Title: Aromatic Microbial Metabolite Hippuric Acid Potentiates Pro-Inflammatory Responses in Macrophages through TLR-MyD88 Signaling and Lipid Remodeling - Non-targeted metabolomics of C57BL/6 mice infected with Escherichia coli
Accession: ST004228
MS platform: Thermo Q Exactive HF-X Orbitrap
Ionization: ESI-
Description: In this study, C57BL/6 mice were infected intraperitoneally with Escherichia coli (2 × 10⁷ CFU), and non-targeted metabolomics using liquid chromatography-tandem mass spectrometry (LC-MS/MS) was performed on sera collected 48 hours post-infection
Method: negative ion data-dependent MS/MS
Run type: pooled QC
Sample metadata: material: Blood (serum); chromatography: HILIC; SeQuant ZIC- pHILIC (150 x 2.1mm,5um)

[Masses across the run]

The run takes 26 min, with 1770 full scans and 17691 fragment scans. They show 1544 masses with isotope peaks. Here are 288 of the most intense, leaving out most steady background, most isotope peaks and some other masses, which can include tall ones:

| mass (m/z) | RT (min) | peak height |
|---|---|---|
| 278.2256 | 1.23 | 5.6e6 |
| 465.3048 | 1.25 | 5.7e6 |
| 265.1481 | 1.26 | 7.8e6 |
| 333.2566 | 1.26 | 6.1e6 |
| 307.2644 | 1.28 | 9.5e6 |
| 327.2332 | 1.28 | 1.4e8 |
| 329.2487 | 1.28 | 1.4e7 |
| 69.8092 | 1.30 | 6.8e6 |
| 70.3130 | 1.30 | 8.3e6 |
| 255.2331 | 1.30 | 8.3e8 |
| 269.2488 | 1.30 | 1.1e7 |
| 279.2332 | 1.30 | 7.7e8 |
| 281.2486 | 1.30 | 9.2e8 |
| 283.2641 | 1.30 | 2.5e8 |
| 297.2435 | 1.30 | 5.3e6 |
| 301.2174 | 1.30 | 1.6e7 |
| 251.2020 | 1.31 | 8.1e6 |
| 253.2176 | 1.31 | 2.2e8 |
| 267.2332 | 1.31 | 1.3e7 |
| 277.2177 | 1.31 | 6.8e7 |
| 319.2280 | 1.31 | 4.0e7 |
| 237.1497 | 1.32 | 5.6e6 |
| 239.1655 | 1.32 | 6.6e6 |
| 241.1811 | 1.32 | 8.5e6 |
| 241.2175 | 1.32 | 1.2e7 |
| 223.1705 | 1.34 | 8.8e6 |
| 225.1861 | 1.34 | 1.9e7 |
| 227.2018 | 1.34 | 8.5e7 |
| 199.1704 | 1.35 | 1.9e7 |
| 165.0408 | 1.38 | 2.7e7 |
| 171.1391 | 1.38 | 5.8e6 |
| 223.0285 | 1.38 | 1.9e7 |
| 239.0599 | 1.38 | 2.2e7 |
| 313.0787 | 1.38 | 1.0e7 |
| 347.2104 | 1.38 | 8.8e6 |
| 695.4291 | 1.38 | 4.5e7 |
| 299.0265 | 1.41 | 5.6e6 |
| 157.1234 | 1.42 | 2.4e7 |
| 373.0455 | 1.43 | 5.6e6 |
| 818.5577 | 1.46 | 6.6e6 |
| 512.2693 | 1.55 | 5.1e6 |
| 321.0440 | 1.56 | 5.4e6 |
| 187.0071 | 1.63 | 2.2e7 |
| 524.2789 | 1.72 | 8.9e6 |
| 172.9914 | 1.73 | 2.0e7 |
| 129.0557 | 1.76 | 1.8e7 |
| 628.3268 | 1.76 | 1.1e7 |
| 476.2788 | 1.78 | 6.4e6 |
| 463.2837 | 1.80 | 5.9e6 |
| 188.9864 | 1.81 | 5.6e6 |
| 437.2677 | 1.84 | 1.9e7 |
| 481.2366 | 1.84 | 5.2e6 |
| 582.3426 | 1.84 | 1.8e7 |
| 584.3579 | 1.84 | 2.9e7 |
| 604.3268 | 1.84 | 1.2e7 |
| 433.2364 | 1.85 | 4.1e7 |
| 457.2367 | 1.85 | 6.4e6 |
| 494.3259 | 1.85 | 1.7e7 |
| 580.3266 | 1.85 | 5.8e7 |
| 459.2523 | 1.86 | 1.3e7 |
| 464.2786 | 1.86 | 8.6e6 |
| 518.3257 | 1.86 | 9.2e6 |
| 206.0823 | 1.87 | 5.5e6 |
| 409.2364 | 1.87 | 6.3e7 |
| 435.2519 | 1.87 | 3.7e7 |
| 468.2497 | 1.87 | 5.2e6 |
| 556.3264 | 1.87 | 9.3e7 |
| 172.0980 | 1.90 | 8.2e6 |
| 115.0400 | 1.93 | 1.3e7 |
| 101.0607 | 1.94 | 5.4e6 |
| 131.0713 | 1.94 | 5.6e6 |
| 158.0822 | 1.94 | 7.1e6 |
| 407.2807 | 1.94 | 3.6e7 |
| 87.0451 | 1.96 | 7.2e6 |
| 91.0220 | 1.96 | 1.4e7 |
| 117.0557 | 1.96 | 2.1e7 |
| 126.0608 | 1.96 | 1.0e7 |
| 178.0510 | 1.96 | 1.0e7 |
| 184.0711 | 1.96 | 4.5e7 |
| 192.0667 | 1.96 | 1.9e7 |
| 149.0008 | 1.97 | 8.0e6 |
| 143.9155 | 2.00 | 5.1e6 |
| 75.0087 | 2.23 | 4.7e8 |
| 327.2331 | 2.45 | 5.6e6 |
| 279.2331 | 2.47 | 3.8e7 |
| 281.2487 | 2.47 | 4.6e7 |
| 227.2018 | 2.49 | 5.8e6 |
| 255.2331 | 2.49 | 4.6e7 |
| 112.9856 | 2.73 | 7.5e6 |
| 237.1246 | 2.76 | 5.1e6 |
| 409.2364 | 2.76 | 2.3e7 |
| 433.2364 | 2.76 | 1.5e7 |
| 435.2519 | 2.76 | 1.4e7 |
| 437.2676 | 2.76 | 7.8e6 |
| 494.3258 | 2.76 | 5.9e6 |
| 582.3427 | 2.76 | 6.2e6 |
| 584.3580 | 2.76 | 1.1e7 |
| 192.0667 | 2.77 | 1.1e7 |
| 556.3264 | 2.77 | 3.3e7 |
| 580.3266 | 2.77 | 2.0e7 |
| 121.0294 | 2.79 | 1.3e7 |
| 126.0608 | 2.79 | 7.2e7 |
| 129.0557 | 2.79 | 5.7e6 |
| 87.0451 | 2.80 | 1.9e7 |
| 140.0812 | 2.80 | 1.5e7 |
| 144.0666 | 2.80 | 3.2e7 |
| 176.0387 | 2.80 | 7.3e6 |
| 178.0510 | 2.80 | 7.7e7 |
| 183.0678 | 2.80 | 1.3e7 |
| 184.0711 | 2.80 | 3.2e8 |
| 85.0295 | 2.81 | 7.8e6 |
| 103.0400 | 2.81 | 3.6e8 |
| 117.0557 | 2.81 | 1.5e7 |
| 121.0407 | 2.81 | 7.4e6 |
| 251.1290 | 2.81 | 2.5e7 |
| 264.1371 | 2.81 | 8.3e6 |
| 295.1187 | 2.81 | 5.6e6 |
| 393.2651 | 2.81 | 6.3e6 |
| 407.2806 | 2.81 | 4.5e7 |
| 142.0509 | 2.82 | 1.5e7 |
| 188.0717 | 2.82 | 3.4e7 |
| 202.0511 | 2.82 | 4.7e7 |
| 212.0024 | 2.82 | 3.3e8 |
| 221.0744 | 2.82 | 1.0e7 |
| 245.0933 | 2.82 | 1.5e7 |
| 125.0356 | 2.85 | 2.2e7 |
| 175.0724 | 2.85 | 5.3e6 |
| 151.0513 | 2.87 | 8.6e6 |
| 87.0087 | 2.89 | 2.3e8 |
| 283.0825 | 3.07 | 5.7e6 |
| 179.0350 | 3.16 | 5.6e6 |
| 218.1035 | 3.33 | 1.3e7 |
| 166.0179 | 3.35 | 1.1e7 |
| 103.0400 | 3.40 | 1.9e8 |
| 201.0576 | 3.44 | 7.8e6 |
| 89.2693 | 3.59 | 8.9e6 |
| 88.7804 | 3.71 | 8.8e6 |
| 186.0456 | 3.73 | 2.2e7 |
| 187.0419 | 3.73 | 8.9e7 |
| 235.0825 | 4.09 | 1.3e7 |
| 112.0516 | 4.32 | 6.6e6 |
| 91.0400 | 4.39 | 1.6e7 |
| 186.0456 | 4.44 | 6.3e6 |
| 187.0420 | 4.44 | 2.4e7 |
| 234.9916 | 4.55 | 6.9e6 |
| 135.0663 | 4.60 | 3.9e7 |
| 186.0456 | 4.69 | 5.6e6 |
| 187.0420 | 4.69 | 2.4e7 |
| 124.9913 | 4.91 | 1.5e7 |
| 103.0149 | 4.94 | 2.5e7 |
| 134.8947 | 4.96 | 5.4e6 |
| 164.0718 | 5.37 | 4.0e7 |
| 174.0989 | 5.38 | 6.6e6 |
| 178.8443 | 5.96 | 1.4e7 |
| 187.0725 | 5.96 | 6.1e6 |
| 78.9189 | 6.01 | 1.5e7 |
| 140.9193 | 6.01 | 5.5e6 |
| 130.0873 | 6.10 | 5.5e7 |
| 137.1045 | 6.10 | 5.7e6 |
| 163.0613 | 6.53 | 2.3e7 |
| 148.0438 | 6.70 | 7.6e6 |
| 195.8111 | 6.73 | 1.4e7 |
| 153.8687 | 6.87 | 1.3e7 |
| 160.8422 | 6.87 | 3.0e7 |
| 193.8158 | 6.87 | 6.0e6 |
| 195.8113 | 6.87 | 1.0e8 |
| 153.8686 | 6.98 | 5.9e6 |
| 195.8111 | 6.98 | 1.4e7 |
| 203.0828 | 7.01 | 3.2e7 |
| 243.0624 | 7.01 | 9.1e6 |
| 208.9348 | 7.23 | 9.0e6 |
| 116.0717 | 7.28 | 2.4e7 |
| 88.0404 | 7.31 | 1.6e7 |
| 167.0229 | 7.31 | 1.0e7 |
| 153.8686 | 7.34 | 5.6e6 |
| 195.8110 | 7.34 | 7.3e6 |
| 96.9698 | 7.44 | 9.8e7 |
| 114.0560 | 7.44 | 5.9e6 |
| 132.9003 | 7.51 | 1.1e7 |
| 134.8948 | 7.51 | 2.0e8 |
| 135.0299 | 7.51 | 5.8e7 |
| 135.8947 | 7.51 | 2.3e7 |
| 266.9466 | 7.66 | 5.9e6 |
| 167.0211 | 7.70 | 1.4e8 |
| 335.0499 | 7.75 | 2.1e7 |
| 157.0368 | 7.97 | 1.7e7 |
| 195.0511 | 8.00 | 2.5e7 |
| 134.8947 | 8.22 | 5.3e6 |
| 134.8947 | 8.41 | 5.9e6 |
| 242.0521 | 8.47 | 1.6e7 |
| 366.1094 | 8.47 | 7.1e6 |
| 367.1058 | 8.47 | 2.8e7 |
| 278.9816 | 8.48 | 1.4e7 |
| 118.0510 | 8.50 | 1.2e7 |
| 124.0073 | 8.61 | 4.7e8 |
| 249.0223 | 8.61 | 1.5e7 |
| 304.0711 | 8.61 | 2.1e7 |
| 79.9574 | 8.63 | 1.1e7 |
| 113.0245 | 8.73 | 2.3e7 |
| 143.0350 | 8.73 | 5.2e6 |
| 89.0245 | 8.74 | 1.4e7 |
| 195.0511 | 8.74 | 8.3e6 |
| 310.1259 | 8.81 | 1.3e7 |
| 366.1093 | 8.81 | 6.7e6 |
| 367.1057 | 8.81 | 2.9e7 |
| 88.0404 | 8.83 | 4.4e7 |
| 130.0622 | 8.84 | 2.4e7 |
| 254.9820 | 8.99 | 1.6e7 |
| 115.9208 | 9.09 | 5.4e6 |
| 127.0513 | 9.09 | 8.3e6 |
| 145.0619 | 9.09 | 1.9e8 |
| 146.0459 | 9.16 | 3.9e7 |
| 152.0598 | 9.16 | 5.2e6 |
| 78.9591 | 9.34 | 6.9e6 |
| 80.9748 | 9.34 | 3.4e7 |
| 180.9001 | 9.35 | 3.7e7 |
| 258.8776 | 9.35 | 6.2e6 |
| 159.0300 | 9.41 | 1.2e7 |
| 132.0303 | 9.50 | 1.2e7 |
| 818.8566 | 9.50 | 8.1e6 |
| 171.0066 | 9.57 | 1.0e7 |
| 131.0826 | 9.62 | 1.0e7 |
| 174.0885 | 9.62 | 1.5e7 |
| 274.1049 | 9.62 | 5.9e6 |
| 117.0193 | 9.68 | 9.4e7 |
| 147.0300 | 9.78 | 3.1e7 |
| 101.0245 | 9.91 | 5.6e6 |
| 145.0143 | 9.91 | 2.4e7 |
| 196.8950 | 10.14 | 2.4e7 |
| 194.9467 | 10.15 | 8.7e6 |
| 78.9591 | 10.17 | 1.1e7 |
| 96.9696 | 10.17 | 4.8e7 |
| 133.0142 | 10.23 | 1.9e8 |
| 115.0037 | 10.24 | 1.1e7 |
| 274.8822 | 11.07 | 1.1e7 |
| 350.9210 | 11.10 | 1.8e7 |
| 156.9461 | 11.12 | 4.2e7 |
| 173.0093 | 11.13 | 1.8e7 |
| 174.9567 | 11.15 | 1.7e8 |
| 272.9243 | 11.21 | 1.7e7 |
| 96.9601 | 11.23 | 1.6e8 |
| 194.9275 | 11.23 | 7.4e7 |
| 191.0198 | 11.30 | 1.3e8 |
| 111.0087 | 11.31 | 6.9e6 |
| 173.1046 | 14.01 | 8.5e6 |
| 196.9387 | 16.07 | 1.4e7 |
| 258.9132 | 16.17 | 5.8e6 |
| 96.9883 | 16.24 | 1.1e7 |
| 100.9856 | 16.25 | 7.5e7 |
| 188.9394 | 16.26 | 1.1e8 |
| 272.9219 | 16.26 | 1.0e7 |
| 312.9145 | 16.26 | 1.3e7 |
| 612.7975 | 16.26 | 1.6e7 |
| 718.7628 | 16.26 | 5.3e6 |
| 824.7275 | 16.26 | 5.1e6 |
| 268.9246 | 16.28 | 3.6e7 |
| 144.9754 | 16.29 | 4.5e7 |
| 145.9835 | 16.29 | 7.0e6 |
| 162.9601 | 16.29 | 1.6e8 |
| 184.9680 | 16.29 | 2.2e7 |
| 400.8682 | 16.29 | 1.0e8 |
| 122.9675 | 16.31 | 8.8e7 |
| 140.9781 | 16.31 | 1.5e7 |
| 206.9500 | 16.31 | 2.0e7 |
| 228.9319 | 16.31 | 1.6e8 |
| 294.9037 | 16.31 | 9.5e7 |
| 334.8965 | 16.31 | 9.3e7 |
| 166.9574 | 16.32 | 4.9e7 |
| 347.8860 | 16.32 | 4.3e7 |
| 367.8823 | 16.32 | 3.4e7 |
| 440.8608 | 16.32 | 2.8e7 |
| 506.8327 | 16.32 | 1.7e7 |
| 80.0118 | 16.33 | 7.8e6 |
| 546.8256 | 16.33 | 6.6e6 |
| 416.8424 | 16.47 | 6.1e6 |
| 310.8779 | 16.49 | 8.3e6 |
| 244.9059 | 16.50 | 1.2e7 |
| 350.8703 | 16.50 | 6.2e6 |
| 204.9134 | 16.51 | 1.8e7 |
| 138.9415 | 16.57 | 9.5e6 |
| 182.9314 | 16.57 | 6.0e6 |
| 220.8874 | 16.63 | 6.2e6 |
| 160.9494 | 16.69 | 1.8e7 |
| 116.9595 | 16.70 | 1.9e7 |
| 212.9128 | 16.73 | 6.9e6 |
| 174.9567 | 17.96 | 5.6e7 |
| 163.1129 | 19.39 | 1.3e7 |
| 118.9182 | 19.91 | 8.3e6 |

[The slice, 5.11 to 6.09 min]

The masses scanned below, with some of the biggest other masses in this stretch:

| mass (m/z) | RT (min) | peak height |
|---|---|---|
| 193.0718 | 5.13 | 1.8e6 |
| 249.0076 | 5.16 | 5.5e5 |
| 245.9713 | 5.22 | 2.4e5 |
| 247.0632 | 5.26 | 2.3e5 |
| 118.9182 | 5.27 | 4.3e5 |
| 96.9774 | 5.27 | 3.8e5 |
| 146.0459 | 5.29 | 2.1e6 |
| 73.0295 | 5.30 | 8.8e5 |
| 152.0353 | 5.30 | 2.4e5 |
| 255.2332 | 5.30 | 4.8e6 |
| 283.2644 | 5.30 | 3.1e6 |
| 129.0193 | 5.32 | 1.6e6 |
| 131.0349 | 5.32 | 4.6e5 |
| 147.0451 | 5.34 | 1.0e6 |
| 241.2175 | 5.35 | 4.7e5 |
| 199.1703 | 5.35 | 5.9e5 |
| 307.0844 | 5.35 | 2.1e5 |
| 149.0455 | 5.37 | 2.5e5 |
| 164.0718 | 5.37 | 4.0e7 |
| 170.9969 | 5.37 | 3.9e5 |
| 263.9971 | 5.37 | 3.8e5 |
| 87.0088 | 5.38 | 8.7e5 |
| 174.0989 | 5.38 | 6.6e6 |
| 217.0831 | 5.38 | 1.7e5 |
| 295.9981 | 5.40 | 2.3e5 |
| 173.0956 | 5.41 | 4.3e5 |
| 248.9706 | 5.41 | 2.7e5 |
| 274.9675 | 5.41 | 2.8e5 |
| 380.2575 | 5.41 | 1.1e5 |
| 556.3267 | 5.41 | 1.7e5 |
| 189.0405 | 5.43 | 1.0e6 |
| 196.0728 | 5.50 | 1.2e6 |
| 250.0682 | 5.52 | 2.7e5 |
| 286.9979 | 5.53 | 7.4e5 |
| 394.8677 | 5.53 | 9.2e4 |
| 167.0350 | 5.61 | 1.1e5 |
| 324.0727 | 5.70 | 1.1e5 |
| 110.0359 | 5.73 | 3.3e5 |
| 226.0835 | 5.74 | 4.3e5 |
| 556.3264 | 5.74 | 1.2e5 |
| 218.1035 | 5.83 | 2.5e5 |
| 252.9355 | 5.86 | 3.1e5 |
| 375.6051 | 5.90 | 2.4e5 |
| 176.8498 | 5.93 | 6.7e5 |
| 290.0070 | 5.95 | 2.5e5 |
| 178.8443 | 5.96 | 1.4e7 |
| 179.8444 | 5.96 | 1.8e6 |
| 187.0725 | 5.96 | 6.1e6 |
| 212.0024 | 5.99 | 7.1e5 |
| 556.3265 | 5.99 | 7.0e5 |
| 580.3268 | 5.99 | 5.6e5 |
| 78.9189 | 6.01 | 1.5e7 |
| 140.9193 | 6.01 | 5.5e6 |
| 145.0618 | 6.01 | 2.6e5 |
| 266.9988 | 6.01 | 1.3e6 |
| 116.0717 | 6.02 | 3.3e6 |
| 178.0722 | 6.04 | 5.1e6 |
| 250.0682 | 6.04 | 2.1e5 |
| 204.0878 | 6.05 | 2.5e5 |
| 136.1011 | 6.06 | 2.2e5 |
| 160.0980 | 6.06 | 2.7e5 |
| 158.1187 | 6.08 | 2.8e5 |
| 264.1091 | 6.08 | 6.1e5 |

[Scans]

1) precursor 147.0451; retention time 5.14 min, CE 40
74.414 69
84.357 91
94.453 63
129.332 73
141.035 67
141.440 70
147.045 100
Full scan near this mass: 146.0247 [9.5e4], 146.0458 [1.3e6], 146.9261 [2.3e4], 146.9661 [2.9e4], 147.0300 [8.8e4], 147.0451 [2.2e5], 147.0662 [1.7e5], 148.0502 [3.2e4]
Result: Ion formula C9H7O2-; adduct and structure open. May be an in-source fragment. Some main peaks are unassigned, so the spectrum may be mixed. The spectrum may be mixed.

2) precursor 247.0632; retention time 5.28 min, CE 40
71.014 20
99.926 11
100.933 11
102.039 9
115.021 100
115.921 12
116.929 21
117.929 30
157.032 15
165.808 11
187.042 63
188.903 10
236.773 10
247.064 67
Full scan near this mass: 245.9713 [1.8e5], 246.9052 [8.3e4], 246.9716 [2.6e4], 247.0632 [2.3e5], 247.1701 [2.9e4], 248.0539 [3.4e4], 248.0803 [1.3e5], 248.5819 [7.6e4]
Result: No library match. No confident formula. Mass differences fit C2H4O2 to 187.042, C5H8O4 to 115.021.

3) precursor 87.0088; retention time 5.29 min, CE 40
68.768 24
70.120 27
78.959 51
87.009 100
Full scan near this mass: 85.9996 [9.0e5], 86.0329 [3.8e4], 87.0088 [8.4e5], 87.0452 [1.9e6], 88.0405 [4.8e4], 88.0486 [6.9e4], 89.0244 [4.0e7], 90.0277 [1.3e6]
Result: Ion formula C3H3O3-; adduct and structure open. May be an in-source fragment. The spectrum may be mixed.

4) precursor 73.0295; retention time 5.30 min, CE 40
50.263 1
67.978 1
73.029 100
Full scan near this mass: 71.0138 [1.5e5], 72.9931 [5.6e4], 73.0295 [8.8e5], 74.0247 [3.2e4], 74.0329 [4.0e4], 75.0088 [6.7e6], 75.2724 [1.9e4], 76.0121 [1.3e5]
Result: Ion formula probably C3H5O2-. Another ion of the same compound would help confirm this.

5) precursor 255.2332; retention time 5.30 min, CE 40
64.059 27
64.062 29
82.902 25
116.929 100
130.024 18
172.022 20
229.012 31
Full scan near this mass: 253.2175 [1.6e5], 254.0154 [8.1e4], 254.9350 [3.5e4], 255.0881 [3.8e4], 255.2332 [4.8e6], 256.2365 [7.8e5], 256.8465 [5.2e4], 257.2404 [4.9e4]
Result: Ion formula probably C16H31O2-. Some main peaks are unassigned, so the spectrum may be mixed.

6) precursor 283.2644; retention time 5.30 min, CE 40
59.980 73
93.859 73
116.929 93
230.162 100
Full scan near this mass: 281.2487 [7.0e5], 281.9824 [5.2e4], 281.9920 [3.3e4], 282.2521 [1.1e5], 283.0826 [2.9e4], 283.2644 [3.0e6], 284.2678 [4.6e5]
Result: Ion formula probably C18H35O2-. Some main peaks are unassigned, so the spectrum may be mixed.

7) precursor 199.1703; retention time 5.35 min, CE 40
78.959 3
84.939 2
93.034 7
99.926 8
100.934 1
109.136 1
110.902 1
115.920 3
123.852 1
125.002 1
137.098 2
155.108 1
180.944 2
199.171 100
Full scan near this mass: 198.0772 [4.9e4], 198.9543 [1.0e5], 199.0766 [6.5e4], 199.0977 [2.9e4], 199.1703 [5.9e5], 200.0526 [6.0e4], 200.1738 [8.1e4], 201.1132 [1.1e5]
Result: Ion formula C12H23O2-; adduct and structure open.

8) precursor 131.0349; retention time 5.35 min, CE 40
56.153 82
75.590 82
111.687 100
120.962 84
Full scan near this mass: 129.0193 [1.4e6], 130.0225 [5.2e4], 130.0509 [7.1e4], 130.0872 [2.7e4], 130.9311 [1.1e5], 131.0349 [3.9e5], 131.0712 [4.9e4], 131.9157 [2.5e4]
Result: Ion formula probably C5H7O4-. Another ion of the same compound would help confirm this. Some main peaks are unassigned, so the spectrum may be mixed.

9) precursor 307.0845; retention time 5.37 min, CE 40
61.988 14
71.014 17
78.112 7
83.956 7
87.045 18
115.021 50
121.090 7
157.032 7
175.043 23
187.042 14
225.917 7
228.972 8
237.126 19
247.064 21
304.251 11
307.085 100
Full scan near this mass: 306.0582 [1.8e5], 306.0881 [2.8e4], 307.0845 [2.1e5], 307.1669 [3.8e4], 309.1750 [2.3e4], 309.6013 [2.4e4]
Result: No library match. No confident formula. Mass differences fit C2H4O2 to 247.064, C5H8O4 to 175.043.

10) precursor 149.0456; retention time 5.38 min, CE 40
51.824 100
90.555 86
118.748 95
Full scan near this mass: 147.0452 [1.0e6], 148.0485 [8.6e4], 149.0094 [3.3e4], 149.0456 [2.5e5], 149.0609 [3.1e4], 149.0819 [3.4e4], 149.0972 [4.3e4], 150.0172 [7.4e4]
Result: Ion formula probably C5H9O5-. Another ion of the same compound would help confirm this.

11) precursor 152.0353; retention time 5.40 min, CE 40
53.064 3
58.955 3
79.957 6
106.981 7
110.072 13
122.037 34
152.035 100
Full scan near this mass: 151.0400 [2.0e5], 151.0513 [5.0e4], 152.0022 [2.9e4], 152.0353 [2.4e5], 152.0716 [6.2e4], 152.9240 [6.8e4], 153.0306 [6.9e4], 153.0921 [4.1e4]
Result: Ion formula probably C7H6NO3-. The call may need more than this one scan.

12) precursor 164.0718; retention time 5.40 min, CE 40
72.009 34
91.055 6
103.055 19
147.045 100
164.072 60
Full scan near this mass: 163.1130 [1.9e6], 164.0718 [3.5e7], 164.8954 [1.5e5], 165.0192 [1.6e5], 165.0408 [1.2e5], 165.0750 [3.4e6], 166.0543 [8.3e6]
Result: Phenylalanine, NC(Cc1ccccc1)C(=O)O; C9H11NO2, [M-H]-. No standard was run. (p = 0.97). Class: Carboxylic acids and derivatives.
Structure candidates for C9H11NO2 [M-H]-, most likely first: 0.97 Phenylalanine, NC(Cc1ccccc1)C(=O)O; 0.03 none of these
Annotated peaks: 72.009 C2H2NO2- (C7H8 lost); 91.055 C7H7- (*Cc1ccccc1); 103.055 C8H7- (CH3NO2 lost); 147.045 C9H7O2- (NH3 lost); 164.072 precursor

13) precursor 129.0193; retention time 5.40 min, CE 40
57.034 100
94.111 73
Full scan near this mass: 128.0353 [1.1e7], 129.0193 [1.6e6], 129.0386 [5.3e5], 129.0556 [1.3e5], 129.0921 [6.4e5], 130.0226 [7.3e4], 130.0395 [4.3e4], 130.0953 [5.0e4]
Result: Ion formula C5H5O4-; adduct and structure open. Another ion of the same compound would help confirm this. (p = 0.92).
Annotated peaks: 57.034 C3H5O- (C2O3 lost)

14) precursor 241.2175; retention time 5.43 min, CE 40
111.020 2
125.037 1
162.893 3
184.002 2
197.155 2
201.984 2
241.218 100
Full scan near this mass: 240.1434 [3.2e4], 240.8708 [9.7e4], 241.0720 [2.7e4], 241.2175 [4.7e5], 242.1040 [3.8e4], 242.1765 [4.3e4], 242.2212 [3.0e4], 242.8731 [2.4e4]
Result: Ion formula probably C15H29O2-.

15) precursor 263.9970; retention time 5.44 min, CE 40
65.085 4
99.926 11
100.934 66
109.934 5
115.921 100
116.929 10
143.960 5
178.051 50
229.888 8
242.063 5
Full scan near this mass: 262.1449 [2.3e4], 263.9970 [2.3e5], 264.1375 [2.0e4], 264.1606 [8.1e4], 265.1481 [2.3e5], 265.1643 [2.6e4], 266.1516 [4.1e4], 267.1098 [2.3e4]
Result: Reads as inorganic or metal-containing ion. (p = 0.80)

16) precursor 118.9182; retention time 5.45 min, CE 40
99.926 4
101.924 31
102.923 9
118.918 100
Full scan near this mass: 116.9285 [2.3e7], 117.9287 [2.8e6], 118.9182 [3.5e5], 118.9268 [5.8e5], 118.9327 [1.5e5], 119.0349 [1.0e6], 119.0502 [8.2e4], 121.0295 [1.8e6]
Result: Reads as inorganic or metal-containing ion. (p = 0.80) The spectrum may be mixed.

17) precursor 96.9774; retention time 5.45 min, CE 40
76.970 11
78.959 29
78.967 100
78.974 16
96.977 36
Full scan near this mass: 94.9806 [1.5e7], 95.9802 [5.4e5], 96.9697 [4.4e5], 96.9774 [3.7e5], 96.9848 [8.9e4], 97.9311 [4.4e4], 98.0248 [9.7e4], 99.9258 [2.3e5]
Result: Reads as inorganic or metal-containing ion. (p = 0.80) The spectrum may be mixed.

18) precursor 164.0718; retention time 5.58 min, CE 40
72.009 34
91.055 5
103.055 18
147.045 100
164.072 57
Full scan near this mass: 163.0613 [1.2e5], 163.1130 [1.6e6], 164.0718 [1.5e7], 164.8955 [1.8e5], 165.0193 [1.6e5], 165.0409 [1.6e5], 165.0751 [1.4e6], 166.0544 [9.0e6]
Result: Phenylalanine, NC(Cc1ccccc1)C(=O)O; C9H11NO2, [M-H]-. No standard was run. (p = 0.97).
Structure candidates for C9H11NO2 [M-H]-, most likely first: 0.97 Phenylalanine, NC(Cc1ccccc1)C(=O)O; 0.03 none of these
Annotated peaks: 72.009 C2H2NO2- (C7H8 lost); 91.055 C7H7- (*Cc1ccccc1); 103.055 C8H7- (CH3NO2 lost); 147.045 C9H7O2- (NH3 lost); 164.072 precursor

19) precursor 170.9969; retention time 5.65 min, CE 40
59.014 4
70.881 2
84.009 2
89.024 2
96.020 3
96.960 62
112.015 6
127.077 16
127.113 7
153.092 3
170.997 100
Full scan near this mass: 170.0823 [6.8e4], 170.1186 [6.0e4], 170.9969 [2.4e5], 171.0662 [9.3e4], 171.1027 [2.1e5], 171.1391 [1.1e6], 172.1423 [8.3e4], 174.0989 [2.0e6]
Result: Ion formula C3H7O6S-; adduct and structure open. (p = 0.91). Class: Organic sulfuric acids and derivatives.
Annotated peaks: 59.014 C2H3O2- (CH4O4S lost); 89.024 C3H5O3- (H2O3S lost); 96.960 HO4S- (C3H6O2 lost); 170.997 precursor

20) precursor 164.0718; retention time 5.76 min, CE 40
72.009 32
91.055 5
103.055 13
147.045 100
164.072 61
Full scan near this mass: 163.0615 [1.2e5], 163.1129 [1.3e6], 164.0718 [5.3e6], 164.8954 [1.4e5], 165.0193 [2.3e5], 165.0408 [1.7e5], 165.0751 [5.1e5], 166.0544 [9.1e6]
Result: Phenylalanine, NC(Cc1ccccc1)C(=O)O; C9H11NO2, [M-H]-. No standard was run. (p = 0.97). Class: Carboxylic acids and derivatives.
Structure candidates for C9H11NO2 [M-H]-, most likely first: 0.97 Phenylalanine, NC(Cc1ccccc1)C(=O)O; 0.03 none of these
Annotated peaks: 72.009 C2H2NO2- (C7H8 lost); 91.055 C7H7- (*Cc1ccccc1); 103.055 C8H7- (CH3NO2 lost); 147.045 C9H7O2- (NH3 lost); 164.072 precursor

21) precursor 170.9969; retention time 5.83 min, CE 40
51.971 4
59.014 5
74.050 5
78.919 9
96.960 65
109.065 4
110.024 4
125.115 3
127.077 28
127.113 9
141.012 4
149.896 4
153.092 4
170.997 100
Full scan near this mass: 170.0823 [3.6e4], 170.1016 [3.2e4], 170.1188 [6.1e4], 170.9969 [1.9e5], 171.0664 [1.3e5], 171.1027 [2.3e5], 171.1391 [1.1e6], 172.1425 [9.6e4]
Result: Ion formula C3H7O6S-; adduct and structure open. Another ion of the same compound would help confirm this. (p = 0.98).
Annotated peaks: 59.014 C2H3O2- (CH4O4S lost); 96.960 HO4S- (C3H6O2 lost); 170.997 precursor

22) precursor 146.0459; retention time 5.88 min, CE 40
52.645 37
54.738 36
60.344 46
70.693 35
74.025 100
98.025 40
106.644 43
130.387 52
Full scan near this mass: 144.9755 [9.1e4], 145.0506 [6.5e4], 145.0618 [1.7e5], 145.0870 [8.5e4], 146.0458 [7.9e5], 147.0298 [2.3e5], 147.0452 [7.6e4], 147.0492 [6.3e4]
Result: Ion formula C5H8NO4-; adduct and structure open. A better scan would help confirm this.

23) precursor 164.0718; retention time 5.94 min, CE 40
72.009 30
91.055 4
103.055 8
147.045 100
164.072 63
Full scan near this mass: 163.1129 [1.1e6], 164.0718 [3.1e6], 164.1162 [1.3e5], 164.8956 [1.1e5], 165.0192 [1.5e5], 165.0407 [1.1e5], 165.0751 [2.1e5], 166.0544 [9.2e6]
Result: Phenylalanine, NC(Cc1ccccc1)C(=O)O; C9H11NO2, [M-H]-. No standard was run. (p = 0.97).
Structure candidates for C9H11NO2 [M-H]-, most likely first: 0.97 Phenylalanine, NC(Cc1ccccc1)C(=O)O; 0.03 none of these
Annotated peaks: 72.009 C2H2NO2- (C7H8 lost); 91.055 C7H7- (*Cc1ccccc1); 103.055 C8H7- (CH3NO2 lost); 147.045 C9H7O2- (NH3 lost); 164.072 precursor

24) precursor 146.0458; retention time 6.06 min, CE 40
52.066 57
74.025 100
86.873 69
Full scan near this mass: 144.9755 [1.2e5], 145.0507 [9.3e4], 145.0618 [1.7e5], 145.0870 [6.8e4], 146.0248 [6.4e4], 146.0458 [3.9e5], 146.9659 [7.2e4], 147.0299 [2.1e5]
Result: Ion formula C5H8NO4-; adduct and structure open.

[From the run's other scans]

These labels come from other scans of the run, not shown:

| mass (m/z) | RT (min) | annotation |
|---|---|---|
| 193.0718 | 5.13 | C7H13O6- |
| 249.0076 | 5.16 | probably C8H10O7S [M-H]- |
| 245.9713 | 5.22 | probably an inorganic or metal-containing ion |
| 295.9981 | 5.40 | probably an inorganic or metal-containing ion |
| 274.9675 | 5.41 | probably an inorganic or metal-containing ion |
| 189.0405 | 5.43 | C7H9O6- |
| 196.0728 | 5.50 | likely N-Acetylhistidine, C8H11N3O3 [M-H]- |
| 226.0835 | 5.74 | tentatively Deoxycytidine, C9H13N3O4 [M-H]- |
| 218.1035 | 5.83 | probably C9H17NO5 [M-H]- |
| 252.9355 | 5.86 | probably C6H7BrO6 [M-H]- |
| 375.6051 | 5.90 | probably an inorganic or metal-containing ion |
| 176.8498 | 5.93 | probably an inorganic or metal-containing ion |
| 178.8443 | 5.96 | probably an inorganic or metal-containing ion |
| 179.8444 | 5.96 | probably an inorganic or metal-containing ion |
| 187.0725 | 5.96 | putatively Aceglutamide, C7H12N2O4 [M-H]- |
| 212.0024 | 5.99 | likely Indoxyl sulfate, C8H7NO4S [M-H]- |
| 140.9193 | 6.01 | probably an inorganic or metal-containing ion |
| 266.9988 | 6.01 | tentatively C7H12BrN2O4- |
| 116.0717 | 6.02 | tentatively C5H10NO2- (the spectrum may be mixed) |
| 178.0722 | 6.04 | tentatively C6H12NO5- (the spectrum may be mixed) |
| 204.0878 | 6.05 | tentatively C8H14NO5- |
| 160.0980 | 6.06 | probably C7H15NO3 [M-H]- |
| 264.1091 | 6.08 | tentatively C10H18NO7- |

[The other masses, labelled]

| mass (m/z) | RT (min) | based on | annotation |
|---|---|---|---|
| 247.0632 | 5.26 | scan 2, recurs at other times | not assigned (perhaps background, or a peak's tail) |
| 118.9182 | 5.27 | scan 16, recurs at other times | probably an inorganic or metal-containing ion (perhaps background, or a peak's tail) |
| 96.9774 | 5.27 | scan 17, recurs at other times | probably an inorganic or metal-containing ion (perhaps background, or a peak's tail) |
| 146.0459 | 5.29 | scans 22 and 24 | probably C5H8NO4- |
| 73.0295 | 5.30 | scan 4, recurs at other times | tentatively C3H5O2- (perhaps background, or a peak's tail) |
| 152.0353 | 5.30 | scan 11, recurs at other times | tentatively C7H6NO3- (perhaps background, or a peak's tail) |
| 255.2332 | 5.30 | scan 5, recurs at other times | tentatively C16H31O2- (the spectrum may be mixed) (perhaps background, or a peak's tail) |
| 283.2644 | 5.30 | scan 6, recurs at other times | tentatively C18H35O2- (the spectrum may be mixed) (perhaps background, or a peak's tail) |
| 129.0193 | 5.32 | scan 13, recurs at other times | probably C5H5O4- (perhaps background, or a peak's tail) |
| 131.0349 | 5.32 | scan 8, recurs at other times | tentatively C5H7O4- (the spectrum may be mixed) (perhaps background, or a peak's tail) |
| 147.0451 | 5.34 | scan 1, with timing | C9H7O2-, probably an in-source fragment of the molecule that gives 164.0718 (Phenylalanine) |
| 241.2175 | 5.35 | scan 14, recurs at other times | tentatively C15H29O2- (perhaps background, or a peak's tail) |
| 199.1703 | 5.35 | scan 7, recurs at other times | probably C12H23O2- (perhaps background, or a peak's tail) |
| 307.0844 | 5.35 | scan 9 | not assigned |
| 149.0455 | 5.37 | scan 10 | tentatively C5H9O5- |
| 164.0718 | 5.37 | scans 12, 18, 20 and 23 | Phenylalanine, C9H11NO2 [M-H]- |
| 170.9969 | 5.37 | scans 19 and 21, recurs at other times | C3H7O6S- (perhaps background, or a peak's tail) |
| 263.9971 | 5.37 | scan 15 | probably an inorganic or metal-containing ion |
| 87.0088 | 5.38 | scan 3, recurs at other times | probably C3H3O3- (the spectrum may be mixed) (perhaps background, or a peak's tail) |
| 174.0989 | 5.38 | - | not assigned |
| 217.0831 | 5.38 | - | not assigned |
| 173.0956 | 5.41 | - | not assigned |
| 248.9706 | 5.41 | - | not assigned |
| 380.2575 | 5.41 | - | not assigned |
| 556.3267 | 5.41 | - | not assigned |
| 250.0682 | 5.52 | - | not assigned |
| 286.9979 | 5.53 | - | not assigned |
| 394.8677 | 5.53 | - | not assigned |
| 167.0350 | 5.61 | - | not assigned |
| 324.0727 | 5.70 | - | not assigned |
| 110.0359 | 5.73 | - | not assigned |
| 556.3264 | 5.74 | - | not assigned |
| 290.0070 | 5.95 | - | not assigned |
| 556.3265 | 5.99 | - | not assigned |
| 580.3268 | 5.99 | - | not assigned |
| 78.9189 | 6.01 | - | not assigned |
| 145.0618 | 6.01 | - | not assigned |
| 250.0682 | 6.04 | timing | probably [M+NO3]- of the molecule that gives 187.0725 (putatively Aceglutamide) |
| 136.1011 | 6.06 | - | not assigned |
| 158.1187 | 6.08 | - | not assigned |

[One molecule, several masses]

- At 5.37 min, 2 masses probably come from one molecule, Phenylalanine (C9H11NO2): 164.0718 [M-H]- and 147.0451 fragment.
- At 5.96 min, 2 masses probably come from one molecule, putatively Aceglutamide (C7H12N2O4): 187.0725 [M-H]- and 250.0682 [M+NO3]-.